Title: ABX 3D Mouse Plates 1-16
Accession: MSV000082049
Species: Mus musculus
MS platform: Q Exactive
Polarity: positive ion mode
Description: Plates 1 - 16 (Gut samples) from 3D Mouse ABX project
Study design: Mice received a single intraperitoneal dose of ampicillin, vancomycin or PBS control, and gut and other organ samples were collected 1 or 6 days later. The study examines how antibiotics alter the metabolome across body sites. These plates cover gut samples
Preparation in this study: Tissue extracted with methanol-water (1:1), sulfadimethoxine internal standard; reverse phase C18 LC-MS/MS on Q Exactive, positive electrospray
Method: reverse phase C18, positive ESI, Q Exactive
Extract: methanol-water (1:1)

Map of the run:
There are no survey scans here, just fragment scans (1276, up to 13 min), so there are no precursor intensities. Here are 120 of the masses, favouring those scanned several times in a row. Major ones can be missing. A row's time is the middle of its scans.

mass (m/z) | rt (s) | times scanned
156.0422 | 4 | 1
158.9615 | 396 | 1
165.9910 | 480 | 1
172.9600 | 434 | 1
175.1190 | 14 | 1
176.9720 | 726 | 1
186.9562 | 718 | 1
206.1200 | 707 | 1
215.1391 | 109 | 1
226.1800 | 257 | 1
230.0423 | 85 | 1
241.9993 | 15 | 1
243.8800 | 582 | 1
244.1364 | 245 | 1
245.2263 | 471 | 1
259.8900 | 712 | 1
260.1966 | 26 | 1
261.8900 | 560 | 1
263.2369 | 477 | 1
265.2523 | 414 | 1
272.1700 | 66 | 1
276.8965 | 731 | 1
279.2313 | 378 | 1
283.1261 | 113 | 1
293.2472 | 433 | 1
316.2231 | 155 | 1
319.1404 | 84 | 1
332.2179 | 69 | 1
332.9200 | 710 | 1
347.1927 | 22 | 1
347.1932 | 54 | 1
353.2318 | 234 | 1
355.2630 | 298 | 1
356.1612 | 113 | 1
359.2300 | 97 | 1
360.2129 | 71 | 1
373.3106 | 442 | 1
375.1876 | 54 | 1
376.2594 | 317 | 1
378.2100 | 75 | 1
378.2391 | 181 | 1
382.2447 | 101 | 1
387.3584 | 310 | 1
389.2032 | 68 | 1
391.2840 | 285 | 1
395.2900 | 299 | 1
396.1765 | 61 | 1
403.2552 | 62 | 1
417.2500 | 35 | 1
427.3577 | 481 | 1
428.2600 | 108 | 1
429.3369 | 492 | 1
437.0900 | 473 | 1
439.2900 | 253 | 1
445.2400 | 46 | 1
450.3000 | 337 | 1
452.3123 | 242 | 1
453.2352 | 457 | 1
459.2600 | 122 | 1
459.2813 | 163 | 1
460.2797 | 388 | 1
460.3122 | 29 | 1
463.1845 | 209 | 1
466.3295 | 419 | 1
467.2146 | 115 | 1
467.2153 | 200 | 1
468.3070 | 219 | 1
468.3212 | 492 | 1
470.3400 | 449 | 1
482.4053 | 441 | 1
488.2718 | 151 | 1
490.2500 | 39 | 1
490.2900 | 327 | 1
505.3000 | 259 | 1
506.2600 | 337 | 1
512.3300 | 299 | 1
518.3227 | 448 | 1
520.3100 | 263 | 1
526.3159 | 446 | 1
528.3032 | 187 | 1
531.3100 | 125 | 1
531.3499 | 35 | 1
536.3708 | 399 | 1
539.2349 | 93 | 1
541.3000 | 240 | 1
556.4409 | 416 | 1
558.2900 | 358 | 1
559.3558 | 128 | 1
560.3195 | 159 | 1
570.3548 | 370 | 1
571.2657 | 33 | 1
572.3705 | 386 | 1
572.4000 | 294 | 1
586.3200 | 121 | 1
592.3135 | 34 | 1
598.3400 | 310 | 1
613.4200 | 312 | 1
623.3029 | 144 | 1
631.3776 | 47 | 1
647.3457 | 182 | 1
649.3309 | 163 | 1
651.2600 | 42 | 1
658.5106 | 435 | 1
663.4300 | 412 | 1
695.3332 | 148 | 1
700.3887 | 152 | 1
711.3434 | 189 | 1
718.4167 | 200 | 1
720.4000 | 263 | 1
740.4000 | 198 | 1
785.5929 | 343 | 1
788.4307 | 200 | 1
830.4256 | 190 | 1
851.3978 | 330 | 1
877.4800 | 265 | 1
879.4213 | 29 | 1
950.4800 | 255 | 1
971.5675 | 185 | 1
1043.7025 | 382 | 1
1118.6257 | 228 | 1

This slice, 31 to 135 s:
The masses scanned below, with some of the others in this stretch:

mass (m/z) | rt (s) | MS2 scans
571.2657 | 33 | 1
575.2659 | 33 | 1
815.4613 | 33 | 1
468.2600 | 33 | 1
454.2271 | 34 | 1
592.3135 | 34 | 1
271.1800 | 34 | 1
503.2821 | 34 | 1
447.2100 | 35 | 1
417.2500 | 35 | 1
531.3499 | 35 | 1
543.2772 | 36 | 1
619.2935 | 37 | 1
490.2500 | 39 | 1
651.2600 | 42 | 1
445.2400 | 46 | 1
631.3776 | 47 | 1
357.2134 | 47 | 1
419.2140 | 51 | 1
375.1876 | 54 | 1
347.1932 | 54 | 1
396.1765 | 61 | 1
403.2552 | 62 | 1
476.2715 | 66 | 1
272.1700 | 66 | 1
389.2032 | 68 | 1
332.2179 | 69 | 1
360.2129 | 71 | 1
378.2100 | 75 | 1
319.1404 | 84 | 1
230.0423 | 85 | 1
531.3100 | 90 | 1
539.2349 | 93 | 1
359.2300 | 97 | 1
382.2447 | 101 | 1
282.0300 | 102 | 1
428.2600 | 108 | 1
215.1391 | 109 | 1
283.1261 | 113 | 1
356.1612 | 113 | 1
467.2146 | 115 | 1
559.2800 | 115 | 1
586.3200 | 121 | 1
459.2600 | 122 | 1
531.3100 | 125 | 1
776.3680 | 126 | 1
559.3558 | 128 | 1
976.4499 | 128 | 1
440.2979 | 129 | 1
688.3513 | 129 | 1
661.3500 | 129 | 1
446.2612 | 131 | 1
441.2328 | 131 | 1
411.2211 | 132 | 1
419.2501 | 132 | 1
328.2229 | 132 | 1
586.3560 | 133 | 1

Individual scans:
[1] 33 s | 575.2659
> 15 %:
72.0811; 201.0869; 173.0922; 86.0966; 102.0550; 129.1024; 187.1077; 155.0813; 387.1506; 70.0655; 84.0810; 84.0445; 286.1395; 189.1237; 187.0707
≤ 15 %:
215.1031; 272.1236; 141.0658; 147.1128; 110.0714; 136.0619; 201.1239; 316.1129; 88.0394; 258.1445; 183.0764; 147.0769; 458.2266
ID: Ion C23H39N6O11+, likely [M+H]+ of C23H38N6O11; structure open.
Peak assignments: 387.1506 C15H23N4O8+; 286.1395 C12H20N3O5+; 272.1236 C11H18N3O5+; 258.1445 C11H20N3O4+; 215.1031 C9H15N2O4+; 201.1239 C9H17N2O3+; 201.0869 C8H13N2O4+; 189.1237 C8H17N2O3+; 187.1077 C8H15N2O3+; 187.0707 C7H11N2O4+; 183.0764 C8H11N2O3+; 173.0922 C7H13N2O3+; 155.0813 C7H11N2O2+; 147.1128 C6H15N2O2+; 147.0769 C5H11N2O3+; 141.0658 C6H9N2O2+; 136.0619 C5H6N5+; 129.1024 C6H13N2O+; 110.0714 C5H8N3+; 102.0550 C4H8NO2+; 88.0394 C3H6NO2+; 86.0966 C5H12N+; 84.0810 C5H10N+; 84.0445 C4H6NO+; 72.0811 C4H10N+; 70.0655 C4H8N+

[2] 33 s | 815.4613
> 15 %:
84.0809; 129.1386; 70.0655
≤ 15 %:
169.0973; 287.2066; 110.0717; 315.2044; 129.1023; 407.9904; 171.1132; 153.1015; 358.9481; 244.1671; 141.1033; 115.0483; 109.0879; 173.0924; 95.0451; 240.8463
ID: Low-mass fragments fit 169.0973 C8H13N2O2+, 129.1386 C7H17N2+, 129.1023 C6H13N2O+, 84.0809 C5H10N+, 70.0655 C4H8N+.

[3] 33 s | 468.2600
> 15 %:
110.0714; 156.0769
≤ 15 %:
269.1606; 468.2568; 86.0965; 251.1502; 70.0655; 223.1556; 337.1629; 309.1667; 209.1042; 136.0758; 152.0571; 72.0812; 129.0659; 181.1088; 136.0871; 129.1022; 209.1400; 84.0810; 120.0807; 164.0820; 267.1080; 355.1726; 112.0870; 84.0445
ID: Low-mass fragments fit 156.0769 C6H10N3O2+, 136.0758 C8H10NO+, 110.0714 C5H8N3+, 86.0965 C5H12N+, 70.0655 C4H8N+. Formula candidates: C25H34N5O4+, score 0.48.

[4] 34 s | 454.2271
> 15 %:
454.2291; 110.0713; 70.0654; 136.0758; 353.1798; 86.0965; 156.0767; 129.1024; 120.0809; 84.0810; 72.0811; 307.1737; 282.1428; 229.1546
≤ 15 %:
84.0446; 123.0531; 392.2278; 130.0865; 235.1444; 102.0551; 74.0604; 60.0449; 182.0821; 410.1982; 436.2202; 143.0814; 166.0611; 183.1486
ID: Tentative composition C18H33N5NaO7+.
Peak assignments: 454.2291 C18H33N5NaO7+ precursor; 392.2278 C17H31N5NaO4+ (CH2O3 lost); 353.1798 C14H26N4NaO5+; 307.1737 C13H24N4NaO3+; 282.1428 C11H21N3NaO4+; 235.1444 C13H19N2O2+; 229.1546 C11H21N2O3+; 183.1486 C10H19N2O+; 182.0821 C9H12NO3+; 166.0611 C7H8N3O2+; 156.0767 C6H10N3O2+; 143.0814 C6H11N2O2+; 136.0758 C8H10NO+; 130.0865 C6H12NO2+; 129.1024 C6H13N2O+; 123.0531 C4H8N2NaO+; 120.0809 C8H10N+; 110.0713 C5H8N3+; 102.0551 C4H8NO2+; 86.0965 C5H12N+; 84.0810 C5H10N+; 84.0446 C4H6NO+; 74.0604 C3H8NO+; 72.0811 C4H10N+; 70.0654 C4H8N+; 60.0449 C2H6NO+
Candidates for C18H33N5O7 [M+Na]+, with the chance of each: CC(C)CC(NC(=O)C(N)CCC(N)=O)C(=O)NC(C)C(=O)NC(C(=O)O)C(C)O (in silico) (0.09); CCC(C)C(NC(=O)C(N)CCC(N)=O)C(=O)NC(C)C(=O)NC(C(=O)O)C(C)O (in silico) (0.04); none of these (0.87)

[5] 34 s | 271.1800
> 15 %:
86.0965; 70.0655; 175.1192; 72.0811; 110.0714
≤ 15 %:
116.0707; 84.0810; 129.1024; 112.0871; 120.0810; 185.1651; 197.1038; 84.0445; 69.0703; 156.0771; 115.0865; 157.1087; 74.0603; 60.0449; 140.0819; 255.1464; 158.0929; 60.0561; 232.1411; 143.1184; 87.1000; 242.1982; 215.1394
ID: Low-mass fragments fit 129.1024 C6H13N2O+, 120.0810 C8H10N+, 115.0865 C5H11N2O+, 86.0965 C5H12N+, 84.0810 C5H10N+, 84.0445 C4H6NO+, 74.0603 C3H8NO+, 72.0811 C4H10N+, 70.0655 C4H8N+, 69.0703 C5H9+, 60.0449 C2H6NO+. Formula candidates: C17H23N2O+, score 0.31.

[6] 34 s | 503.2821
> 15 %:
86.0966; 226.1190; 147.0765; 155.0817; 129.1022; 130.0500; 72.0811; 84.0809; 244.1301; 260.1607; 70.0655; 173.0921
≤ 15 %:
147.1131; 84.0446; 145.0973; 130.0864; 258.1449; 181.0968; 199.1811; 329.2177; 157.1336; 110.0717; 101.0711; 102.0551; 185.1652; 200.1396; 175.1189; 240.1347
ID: Tentative composition C21H39N6O8+. Another ion of the same compound would help confirm this.
Peak assignments: 329.2177 C15H29N4O4+; 260.1607 C11H22N3O4+; 258.1449 C11H20N3O4+; 244.1301 C10H18N3O4+; 240.1347 C11H18N3O3+; 226.1190 C10H16N3O3+; 200.1396 C9H18N3O2+; 199.1811 C11H23N2O+; 185.1652 C10H21N2O+; 181.0968 C9H13N2O2+; 175.1189 C6H15N4O2+; 173.0921 C7H13N2O3+; 157.1336 C8H17N2O+; 155.0817 C7H11N2O2+; 147.1131 C6H15N2O2+; 147.0765 C5H11N2O3+; 145.0973 C6H13N2O2+; 130.0864 C6H12NO2+; 130.0500 C5H8NO3+; 129.1022 C6H13N2O+; 110.0717 C5H8N3+; 102.0551 C4H8NO2+; 101.0711 C4H9N2O+; 86.0966 C5H12N+; 84.0809 C5H10N+; 84.0446 C4H6NO+; 72.0811 C4H10N+; 70.0655 C4H8N+

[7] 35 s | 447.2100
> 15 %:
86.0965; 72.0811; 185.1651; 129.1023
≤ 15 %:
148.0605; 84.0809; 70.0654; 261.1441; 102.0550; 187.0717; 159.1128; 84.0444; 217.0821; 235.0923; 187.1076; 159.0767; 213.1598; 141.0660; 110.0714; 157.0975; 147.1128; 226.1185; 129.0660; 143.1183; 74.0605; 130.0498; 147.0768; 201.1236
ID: Tentative composition C18H31N4O9+.
Peak assignments: 261.1441 C11H21N2O5+; 235.0923 C8H15N2O6+; 226.1185 C10H16N3O3+; 217.0821 C8H13N2O5+; 213.1598 C11H21N2O2+; 187.1076 C8H15N2O3+; 187.0717 C7H11N2O4+; 185.1651 C10H21N2O+; 159.1128 C7H15N2O2+; 159.0767 C6H11N2O3+; 157.0975 C7H13N2O2+; 148.0605 C5H10NO4+; 147.1128 C6H15N2O2+; 143.1183 C7H15N2O+; 141.0660 C6H9N2O2+; 130.0498 C5H8NO3+; 129.1023 C6H13N2O+; 129.0660 C5H9N2O2+; 110.0714 C5H8N3+; 102.0550 C4H8NO2+; 86.0965 C5H12N+; 84.0809 C5H10N+; 84.0444 C4H6NO+; 74.0605 C3H8NO+; 72.0811 C4H10N+; 70.0654 C4H8N+

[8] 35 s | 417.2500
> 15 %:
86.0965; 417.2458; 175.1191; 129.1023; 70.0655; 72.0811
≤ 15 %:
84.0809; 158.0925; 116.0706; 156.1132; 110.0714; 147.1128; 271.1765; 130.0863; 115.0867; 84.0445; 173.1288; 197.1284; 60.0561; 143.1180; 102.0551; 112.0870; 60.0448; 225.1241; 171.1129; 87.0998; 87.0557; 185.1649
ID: Low-mass fragments fit 173.1288 C8H17N2O2+, 158.0925 C6H12N3O2+, 156.1132 C7H14N3O+, 147.1128 C6H15N2O2+, 130.0863 C6H12NO2+, 129.1023 C6H13N2O+, 116.0706 C5H10NO2+, 115.0867 C5H11N2O+, 110.0714 C5H8N3+, 86.0965 C5H12N+, 84.0809 C5H10N+, 84.0445 C4H6NO+, 72.0811 C4H10N+, 70.0655 C4H8N+. Formula candidates: C22H33N4O4+, score 0.15.

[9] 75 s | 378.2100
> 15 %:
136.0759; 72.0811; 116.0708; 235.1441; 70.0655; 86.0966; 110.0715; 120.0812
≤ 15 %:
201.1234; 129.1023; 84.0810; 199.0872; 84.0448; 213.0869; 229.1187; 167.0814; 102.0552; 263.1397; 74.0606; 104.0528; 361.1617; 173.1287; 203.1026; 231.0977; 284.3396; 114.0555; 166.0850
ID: Low-mass fragments fit 167.0814 C8H11N2O2+, 136.0759 C8H10NO+, 129.1023 C6H13N2O+, 120.0812 C8H10N+, 116.0708 C5H10NO2+, 110.0715 C5H8N3+, 86.0966 C5H12N+, 84.0810 C5H10N+, 84.0448 C4H6NO+, 72.0811 C4H10N+, 70.0655 C4H8N+.

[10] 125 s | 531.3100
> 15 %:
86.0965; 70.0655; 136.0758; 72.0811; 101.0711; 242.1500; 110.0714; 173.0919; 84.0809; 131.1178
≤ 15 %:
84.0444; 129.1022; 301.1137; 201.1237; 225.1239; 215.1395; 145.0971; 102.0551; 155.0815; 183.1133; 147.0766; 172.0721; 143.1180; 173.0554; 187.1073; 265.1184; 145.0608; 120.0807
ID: Tentative composition C26H47N2O7S+. This spectrum alone may not be enough to confirm it.
Peak assignments: 225.1239 C11H17N2O3+; 215.1395 C10H19N2O3+; 201.1237 C9H17N2O3+; 183.1133 C9H15N2O2+; 173.0919 C7H13N2O3+; 173.0554 C6H9N2O4+; 155.0815 C7H11N2O2+; 147.0766 C5H11N2O3+; 145.0971 C6H13N2O2+; 143.1180 C7H15N2O+; 136.0758 C8H10NO+; 131.1178 C6H15N2O+; 129.1022 C6H13N2O+; 102.0551 C4H8NO2+; 101.0711 C4H9N2O+; 86.0965 C5H12N+; 84.0809 C5H10N+; 84.0444 C4H6NO+; 72.0811 C4H10N+; 70.0655 C4H8N+
Candidates for C26H43NO7S [M+NH4]+, with the chance of each: CC(CCC(=O)NCCS(=O)(=O)O)C1CCC2C3C(=O)C(O)C4CC(O)CCC4(C)C3CCC12C (in silico) (0.06); 7-oxo-taurodeoxycholate, CC(CCC(=O)NCCS(=O)(=O)O)C1CCC2C3C(=O)CC4CC(O)CCC4(C)C3CC(O)C12C (0.04); none of these (0.90)

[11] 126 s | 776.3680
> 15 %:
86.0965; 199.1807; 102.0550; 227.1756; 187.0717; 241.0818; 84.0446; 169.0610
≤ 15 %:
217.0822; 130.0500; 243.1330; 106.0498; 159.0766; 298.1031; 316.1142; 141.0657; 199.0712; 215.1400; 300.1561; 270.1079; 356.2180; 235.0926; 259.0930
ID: Low-mass fragments fit 169.0610 C7H9N2O3+, 159.0766 C6H11N2O3+, 141.0657 C6H9N2O2+, 130.0500 C5H8NO3+, 106.0498 C3H8NO3+, 102.0550 C4H8NO2+, 86.0965 C5H12N+, 84.0446 C4H6NO+.

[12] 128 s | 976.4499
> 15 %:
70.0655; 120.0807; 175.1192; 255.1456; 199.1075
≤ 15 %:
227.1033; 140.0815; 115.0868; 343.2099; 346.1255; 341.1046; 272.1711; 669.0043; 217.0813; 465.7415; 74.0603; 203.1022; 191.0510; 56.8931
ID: [M+H]+ of C41H61N13O15; a weak lead is CC(N)C(=O)NCC(=O)NC(Cc1ccccc1)C(=O)NC(C)C(=O)NCC(=O)NC(CC(=O)O)C(=O)NC(CC(=O)O)C(=O)NC(C)C(=O)N1CCCC1C(=O)NC(CCCN=C(N)N)C(=O)O or something close to it. This scan alone may not settle the call.
Peak assignments: 272.1711 C11H22N5O3+; 255.1456 C11H19N4O3+; 217.0813 C8H13N2O5+; 203.1022 C8H15N2O4+; 199.1075 C9H15N2O3+; 175.1192 C6H15N4O2+; 140.0815 C6H10N3O+; 120.0807 C8H10N+; 115.0868 C5H11N2O+; 74.0603 C3H8NO+; 70.0655 C4H8N+
Candidates for C41H61N13O15 [M+H]+, with the chance of each: CC(N)C(=O)NCC(=O)NC(Cc1ccccc1)C(=O)NC(C)C(=O)NCC(=O)NC(CC(=O)O)C(=O)NC(CC(=O)O)C(=O)NC(C)C(=O)N1CCCC1C(=O)NC(CCCN=C(N)N)C(=O)O (0.21); none of these (0.79)

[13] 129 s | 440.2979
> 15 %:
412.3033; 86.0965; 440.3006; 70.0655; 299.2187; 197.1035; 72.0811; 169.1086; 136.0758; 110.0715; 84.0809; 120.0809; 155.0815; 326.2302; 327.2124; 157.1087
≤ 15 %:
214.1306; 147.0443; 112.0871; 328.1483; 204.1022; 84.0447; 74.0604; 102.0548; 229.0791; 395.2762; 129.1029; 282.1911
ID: Tentative composition C20H38N7O4+. Another ion of the same compound would help confirm this.
Peak assignments: 440.3006 C20H38N7O4+ precursor; 412.3033 C19H38N7O3+ (CO lost); 395.2762 C19H35N6O3+ (CH3NO lost); 326.2302 C14H28N7O2+; 299.2187 C13H27N6O2+; 214.1306 C8H16N5O2+; 204.1022 C12H14NO2+; 197.1035 C8H13N4O2+; 169.1086 C7H13N4O+; 157.1087 C6H13N4O+; 155.0815 C7H11N2O2+; 147.0443 C9H7O2+; 136.0758 C8H10NO+; 129.1029 C6H13N2O+; 120.0809 C8H10N+; 112.0871 C5H10N3+; 110.0715 C5H8N3+; 102.0548 C4H8NO2+; 86.0965 C5H12N+; 84.0809 C5H10N+; 84.0447 C4H6NO+; 74.0604 C3H8NO+; 72.0811 C4H10N+; 70.0655 C4H8N+

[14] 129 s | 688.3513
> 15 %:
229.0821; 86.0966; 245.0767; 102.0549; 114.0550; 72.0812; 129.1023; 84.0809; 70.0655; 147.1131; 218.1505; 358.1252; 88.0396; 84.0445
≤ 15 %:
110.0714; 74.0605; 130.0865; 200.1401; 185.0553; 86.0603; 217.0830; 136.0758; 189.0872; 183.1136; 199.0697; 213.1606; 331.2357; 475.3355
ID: Tentative composition C29H50N7O12+.
Peak assignments: 245.0767 C9H13N2O6+; 229.0821 C9H13N2O5+; 218.1505 C9H20N3O3+; 213.1606 C11H21N2O2+; 200.1401 C9H18N3O2+; 189.0872 C7H13N2O4+; 185.0553 C7H9N2O4+; 183.1136 C9H15N2O2+; 147.1131 C6H15N2O2+; 136.0758 C8H10NO+; 130.0865 C6H12NO2+; 129.1023 C6H13N2O+; 114.0550 C5H8NO2+; 110.0714 C5H8N3+; 102.0549 C4H8NO2+; 88.0396 C3H6NO2+; 86.0966 C5H12N+; 86.0603 C4H8NO+; 84.0809 C5H10N+; 84.0445 C4H6NO+; 74.0605 C3H8NO+; 72.0812 C4H10N+; 70.0655 C4H8N+

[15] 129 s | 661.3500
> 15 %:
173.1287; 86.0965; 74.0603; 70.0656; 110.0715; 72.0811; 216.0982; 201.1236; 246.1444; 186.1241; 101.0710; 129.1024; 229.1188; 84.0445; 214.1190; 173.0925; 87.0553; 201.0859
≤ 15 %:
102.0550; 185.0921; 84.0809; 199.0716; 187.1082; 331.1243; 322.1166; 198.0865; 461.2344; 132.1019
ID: Tentative composition C27H49N8O11+. Another ion of the same compound would help confirm this.
Peak assignments: 461.2344 C18H33N6O8+; 246.1444 C10H20N3O4+; 229.1188 C10H17N2O4+; 216.0982 C8H14N3O4+; 214.1190 C9H16N3O3+; 201.1236 C9H17N2O3+; 201.0859 C6H11N5O3+•; 199.0716 C8H11N2O4+; 187.1082 C8H15N2O3+; 186.1241 C8H16N3O2+; 185.0921 C8H13N2O3+; 173.1287 C8H17N2O2+; 173.0925 C7H13N2O3+; 132.1019 C6H14NO2+; 129.1024 C6H13N2O+; 110.0715 C5H8N3+; 102.0550 C4H8NO2+; 101.0710 C4H9N2O+; 87.0553 C3H7N2O+; 86.0965 C5H12N+; 84.0809 C5H10N+; 84.0445 C4H6NO+; 74.0603 C3H8NO+; 72.0811 C4H10N+; 70.0656 C4H8N+

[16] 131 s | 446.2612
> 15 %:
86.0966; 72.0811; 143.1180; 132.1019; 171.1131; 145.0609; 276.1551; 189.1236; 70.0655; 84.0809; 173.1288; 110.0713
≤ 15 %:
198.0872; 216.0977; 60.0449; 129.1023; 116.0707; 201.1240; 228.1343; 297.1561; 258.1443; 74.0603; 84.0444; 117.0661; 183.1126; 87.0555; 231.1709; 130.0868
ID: Tentative composition C19H36N5O7+.
Peak assignments: 297.1561 C13H21N4O4+; 276.1551 C11H22N3O5+; 258.1443 C11H20N3O4+; 231.1709 C11H23N2O3+; 228.1343 C10H18N3O3+; 216.0977 C8H14N3O4+; 201.1240 C9H17N2O3+; 198.0872 C8H12N3O3+; 189.1236 C8H17N2O3+; 183.1126 C9H15N2O2+; 173.1288 C8H17N2O2+; 171.1131 C8H15N2O2+; 145.0609 C5H9N2O3+; 143.1180 C7H15N2O+; 132.1019 C6H14NO2+; 130.0868 C6H12NO2+; 129.1023 C6H13N2O+; 117.0661 C4H9N2O2+; 116.0707 C5H10NO2+; 110.0713 C5H8N3+; 87.0555 C3H7N2O+; 86.0966 C5H12N+; 84.0809 C5H10N+; 84.0444 C4H6NO+; 74.0603 C3H8NO+; 72.0811 C4H10N+; 70.0655 C4H8N+; 60.0449 C2H6NO+

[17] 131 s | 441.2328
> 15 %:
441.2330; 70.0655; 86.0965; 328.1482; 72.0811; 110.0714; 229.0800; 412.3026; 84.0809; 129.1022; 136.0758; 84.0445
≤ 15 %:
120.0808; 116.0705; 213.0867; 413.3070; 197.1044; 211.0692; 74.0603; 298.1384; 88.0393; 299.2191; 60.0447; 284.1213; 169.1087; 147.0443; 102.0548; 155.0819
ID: Tentative composition C18H34N4NaO7+.
Peak assignments: 441.2330 C18H34N4NaO7+ precursor; 328.1482 C12H23N3NaO6+; 299.2191 C15H32NaO4+; 298.1384 C11H21N3NaO5+; 284.1213 C10H19N3NaO5+; 229.0800 C7H14N2NaO5+; 213.0867 C9H13N2O4+; 211.0692 C7H12N2NaO4+; 169.1087 C7H13N4O+; 155.0819 C7H11N2O2+; 147.0443 C9H7O2+; 136.0758 C8H10NO+; 129.1022 C6H13N2O+; 120.0808 C8H10N+; 116.0705 C5H10NO2+; 110.0714 C5H8N3+; 102.0548 C4H8NO2+; 88.0393 C3H6NO2+; 86.0965 C5H12N+; 84.0809 C5H10N+; 84.0445 C4H6NO+; 74.0603 C3H8NO+; 72.0811 C4H10N+; 70.0655 C4H8N+; 60.0447 C2H6NO+

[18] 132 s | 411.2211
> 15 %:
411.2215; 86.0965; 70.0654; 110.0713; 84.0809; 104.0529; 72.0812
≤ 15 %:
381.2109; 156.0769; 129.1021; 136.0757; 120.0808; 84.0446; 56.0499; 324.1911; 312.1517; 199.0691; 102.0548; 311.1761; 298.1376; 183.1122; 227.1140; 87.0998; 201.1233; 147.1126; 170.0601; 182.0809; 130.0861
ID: Neutral losses: CH2O to 381.2109. Low-mass fragments fit 156.0769 C6H10N3O2+, 147.1126 C6H15N2O2+, 136.0757 C8H10NO+, 130.0861 C6H12NO2+, 129.1021 C6H13N2O+, 120.0808 C8H10N+, 110.0713 C5H8N3+, 102.0548 C4H8NO2+, 86.0965 C5H12N+, 84.0809 C5H10N+, 84.0446 C4H6NO+, 72.0812 C4H10N+, 70.0654 C4H8N+, 56.0499 C3H6N+.

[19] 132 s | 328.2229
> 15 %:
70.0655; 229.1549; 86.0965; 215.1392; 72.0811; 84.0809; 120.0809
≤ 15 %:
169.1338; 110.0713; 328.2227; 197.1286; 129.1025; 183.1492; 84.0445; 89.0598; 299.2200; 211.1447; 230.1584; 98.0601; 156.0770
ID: [M+H]+ of C16H29N3O4; a weak lead is CCC(C)C(NC(=O)C1CCCN1C(=O)C(N)C(C)C)C(=O)O or something close to it.
Peak assignments: 328.2227 C16H30N3O4+ precursor; 229.1549 C11H21N2O3+ (C5H9NO lost); 215.1392 C10H19N2O3+; 211.1447 C11H19N2O2+; 197.1286 C10H17N2O2+; 183.1492 C10H19N2O+; 169.1338 C9H17N2O+; 129.1025 C6H13N2O+; 120.0809 C8H10N+; 110.0713 C5H8N3+; 86.0965 C5H12N+; 84.0809 C5H10N+; 84.0445 C4H6NO+; 72.0811 C4H10N+; 70.0655 C4H8N+
Candidates for C16H29N3O4 [M+H]+, with the chance of each: CCC(C)C(NC(=O)C1CCCN1C(=O)C(N)C(C)C)C(=O)O (0.32); Diprotin B, CC(C)CC(NC(=O)C1CCCN1C(=O)C(N)C(C)C)C(=O)O (0.21); Ile-Pro-Val, CCC(C)C(N)C(=O)N1CCCC1C(=O)NC(C(=O)O)C(C)C (0.04); none of these (0.43)

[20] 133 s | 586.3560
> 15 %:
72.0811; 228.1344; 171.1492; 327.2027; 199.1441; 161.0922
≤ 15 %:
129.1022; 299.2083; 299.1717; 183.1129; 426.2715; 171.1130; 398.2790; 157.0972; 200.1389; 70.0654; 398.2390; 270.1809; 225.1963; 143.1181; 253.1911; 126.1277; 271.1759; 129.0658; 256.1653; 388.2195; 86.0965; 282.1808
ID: Ion C26H48N7O8+, likely [M+H]+ of C26H47N7O8; structure open.
Peak assignments: 426.2715 C20H36N5O5+; 398.2790 C24H36N3O2+; 398.2390 C18H32N5O5+; 388.2195 C16H30N5O6+; 299.2083 C14H27N4O3+; 299.1717 C13H23N4O4+; 271.1759 C12H23N4O3+; 270.1809 C13H24N3O3+; 256.1653 C12H22N3O3+; 253.1911 C14H25N2O2+; 228.1344 C10H18N3O3+; 225.1963 C13H25N2O+; 200.1389 C9H18N3O2+; 199.1441 C10H19N2O2+; 183.1129 C9H15N2O2+; 171.1492 C9H19N2O+; 171.1130 C8H15N2O2+; 161.0922 C6H13N2O3+; 157.0972 C7H13N2O2+; 143.1181 C7H15N2O+; 129.1022 C6H13N2O+; 129.0658 C5H9N2O2+; 126.1277 C8H16N+; 72.0811 C4H10N+; 70.0654 C4H8N+

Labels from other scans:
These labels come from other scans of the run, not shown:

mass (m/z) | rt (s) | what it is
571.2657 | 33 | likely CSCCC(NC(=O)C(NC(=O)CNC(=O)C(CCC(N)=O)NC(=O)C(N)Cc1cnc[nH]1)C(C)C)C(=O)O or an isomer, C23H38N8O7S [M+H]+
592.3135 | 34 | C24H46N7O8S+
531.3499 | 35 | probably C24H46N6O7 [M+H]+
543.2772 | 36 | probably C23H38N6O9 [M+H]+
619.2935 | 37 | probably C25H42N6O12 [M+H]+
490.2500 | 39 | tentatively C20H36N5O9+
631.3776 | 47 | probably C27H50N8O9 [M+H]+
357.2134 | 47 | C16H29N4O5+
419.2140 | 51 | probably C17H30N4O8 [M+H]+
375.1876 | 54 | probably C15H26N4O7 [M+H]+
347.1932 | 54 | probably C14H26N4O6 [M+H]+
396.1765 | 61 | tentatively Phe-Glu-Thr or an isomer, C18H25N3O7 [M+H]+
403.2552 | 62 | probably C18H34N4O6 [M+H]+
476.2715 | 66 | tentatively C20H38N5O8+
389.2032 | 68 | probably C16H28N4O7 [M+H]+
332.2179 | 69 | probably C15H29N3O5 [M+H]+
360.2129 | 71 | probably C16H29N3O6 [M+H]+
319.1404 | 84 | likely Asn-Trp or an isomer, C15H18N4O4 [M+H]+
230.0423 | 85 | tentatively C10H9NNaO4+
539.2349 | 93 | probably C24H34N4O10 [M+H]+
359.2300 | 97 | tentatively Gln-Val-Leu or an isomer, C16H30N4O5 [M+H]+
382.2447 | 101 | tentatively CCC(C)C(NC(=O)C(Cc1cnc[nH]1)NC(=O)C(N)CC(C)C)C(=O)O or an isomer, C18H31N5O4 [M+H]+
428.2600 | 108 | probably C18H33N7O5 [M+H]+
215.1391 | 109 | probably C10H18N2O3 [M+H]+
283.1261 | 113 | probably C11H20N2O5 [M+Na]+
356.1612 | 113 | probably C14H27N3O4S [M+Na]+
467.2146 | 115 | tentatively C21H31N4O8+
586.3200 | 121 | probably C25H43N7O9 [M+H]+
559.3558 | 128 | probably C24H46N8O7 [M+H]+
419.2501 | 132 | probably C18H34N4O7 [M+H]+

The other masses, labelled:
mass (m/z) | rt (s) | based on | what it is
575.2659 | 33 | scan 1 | probably C23H38N6O11 [M+H]+
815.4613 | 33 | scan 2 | not assigned
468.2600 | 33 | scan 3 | not assigned
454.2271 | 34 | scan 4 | tentatively C18H33N5NaO7+
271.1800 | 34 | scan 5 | not assigned
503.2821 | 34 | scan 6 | tentatively C21H39N6O8+
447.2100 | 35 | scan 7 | tentatively C18H31N4O9+
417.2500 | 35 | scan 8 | not assigned
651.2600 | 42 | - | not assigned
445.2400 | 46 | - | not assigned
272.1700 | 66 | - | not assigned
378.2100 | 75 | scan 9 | not assigned
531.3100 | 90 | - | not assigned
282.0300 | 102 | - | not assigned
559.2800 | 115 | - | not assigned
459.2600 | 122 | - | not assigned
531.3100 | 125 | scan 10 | tentatively C26H47N2O7S+
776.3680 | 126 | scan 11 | not assigned
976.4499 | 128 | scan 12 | tentatively CC(N)C(=O)NCC(=O)NC(Cc1ccccc1)C(=O)NC(C)C(=O)NCC(=O)NC(CC(=O)O)C(=O)NC(CC(=O)O)C(=O)NC(C)C(=O)N1CCCC1C(=O)NC(CCCN=C(N)N)C(=O)O or an isomer, C41H61N13O15 [M+H]+
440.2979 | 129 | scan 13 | tentatively C20H38N7O4+
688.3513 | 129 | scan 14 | tentatively C29H50N7O12+
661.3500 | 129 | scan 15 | tentatively C27H49N8O11+
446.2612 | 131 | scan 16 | tentatively C19H36N5O7+
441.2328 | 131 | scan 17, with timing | probably [M+Na]+ of the molecule that gives 419.2501 (C18H34N4O7)
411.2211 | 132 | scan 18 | not assigned
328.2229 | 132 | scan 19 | tentatively CCC(C)C(NC(=O)C1CCCN1C(=O)C(N)C(C)C)C(=O)O or an isomer, C16H29N3O4 [M+H]+
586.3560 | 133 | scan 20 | probably C26H47N7O8 [M+H]+

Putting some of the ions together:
- At 132 s, 2 masses probably come from one molecule, C18H34N4O7: 419.2501 [M+H]+ and 441.2328 [M+Na]+.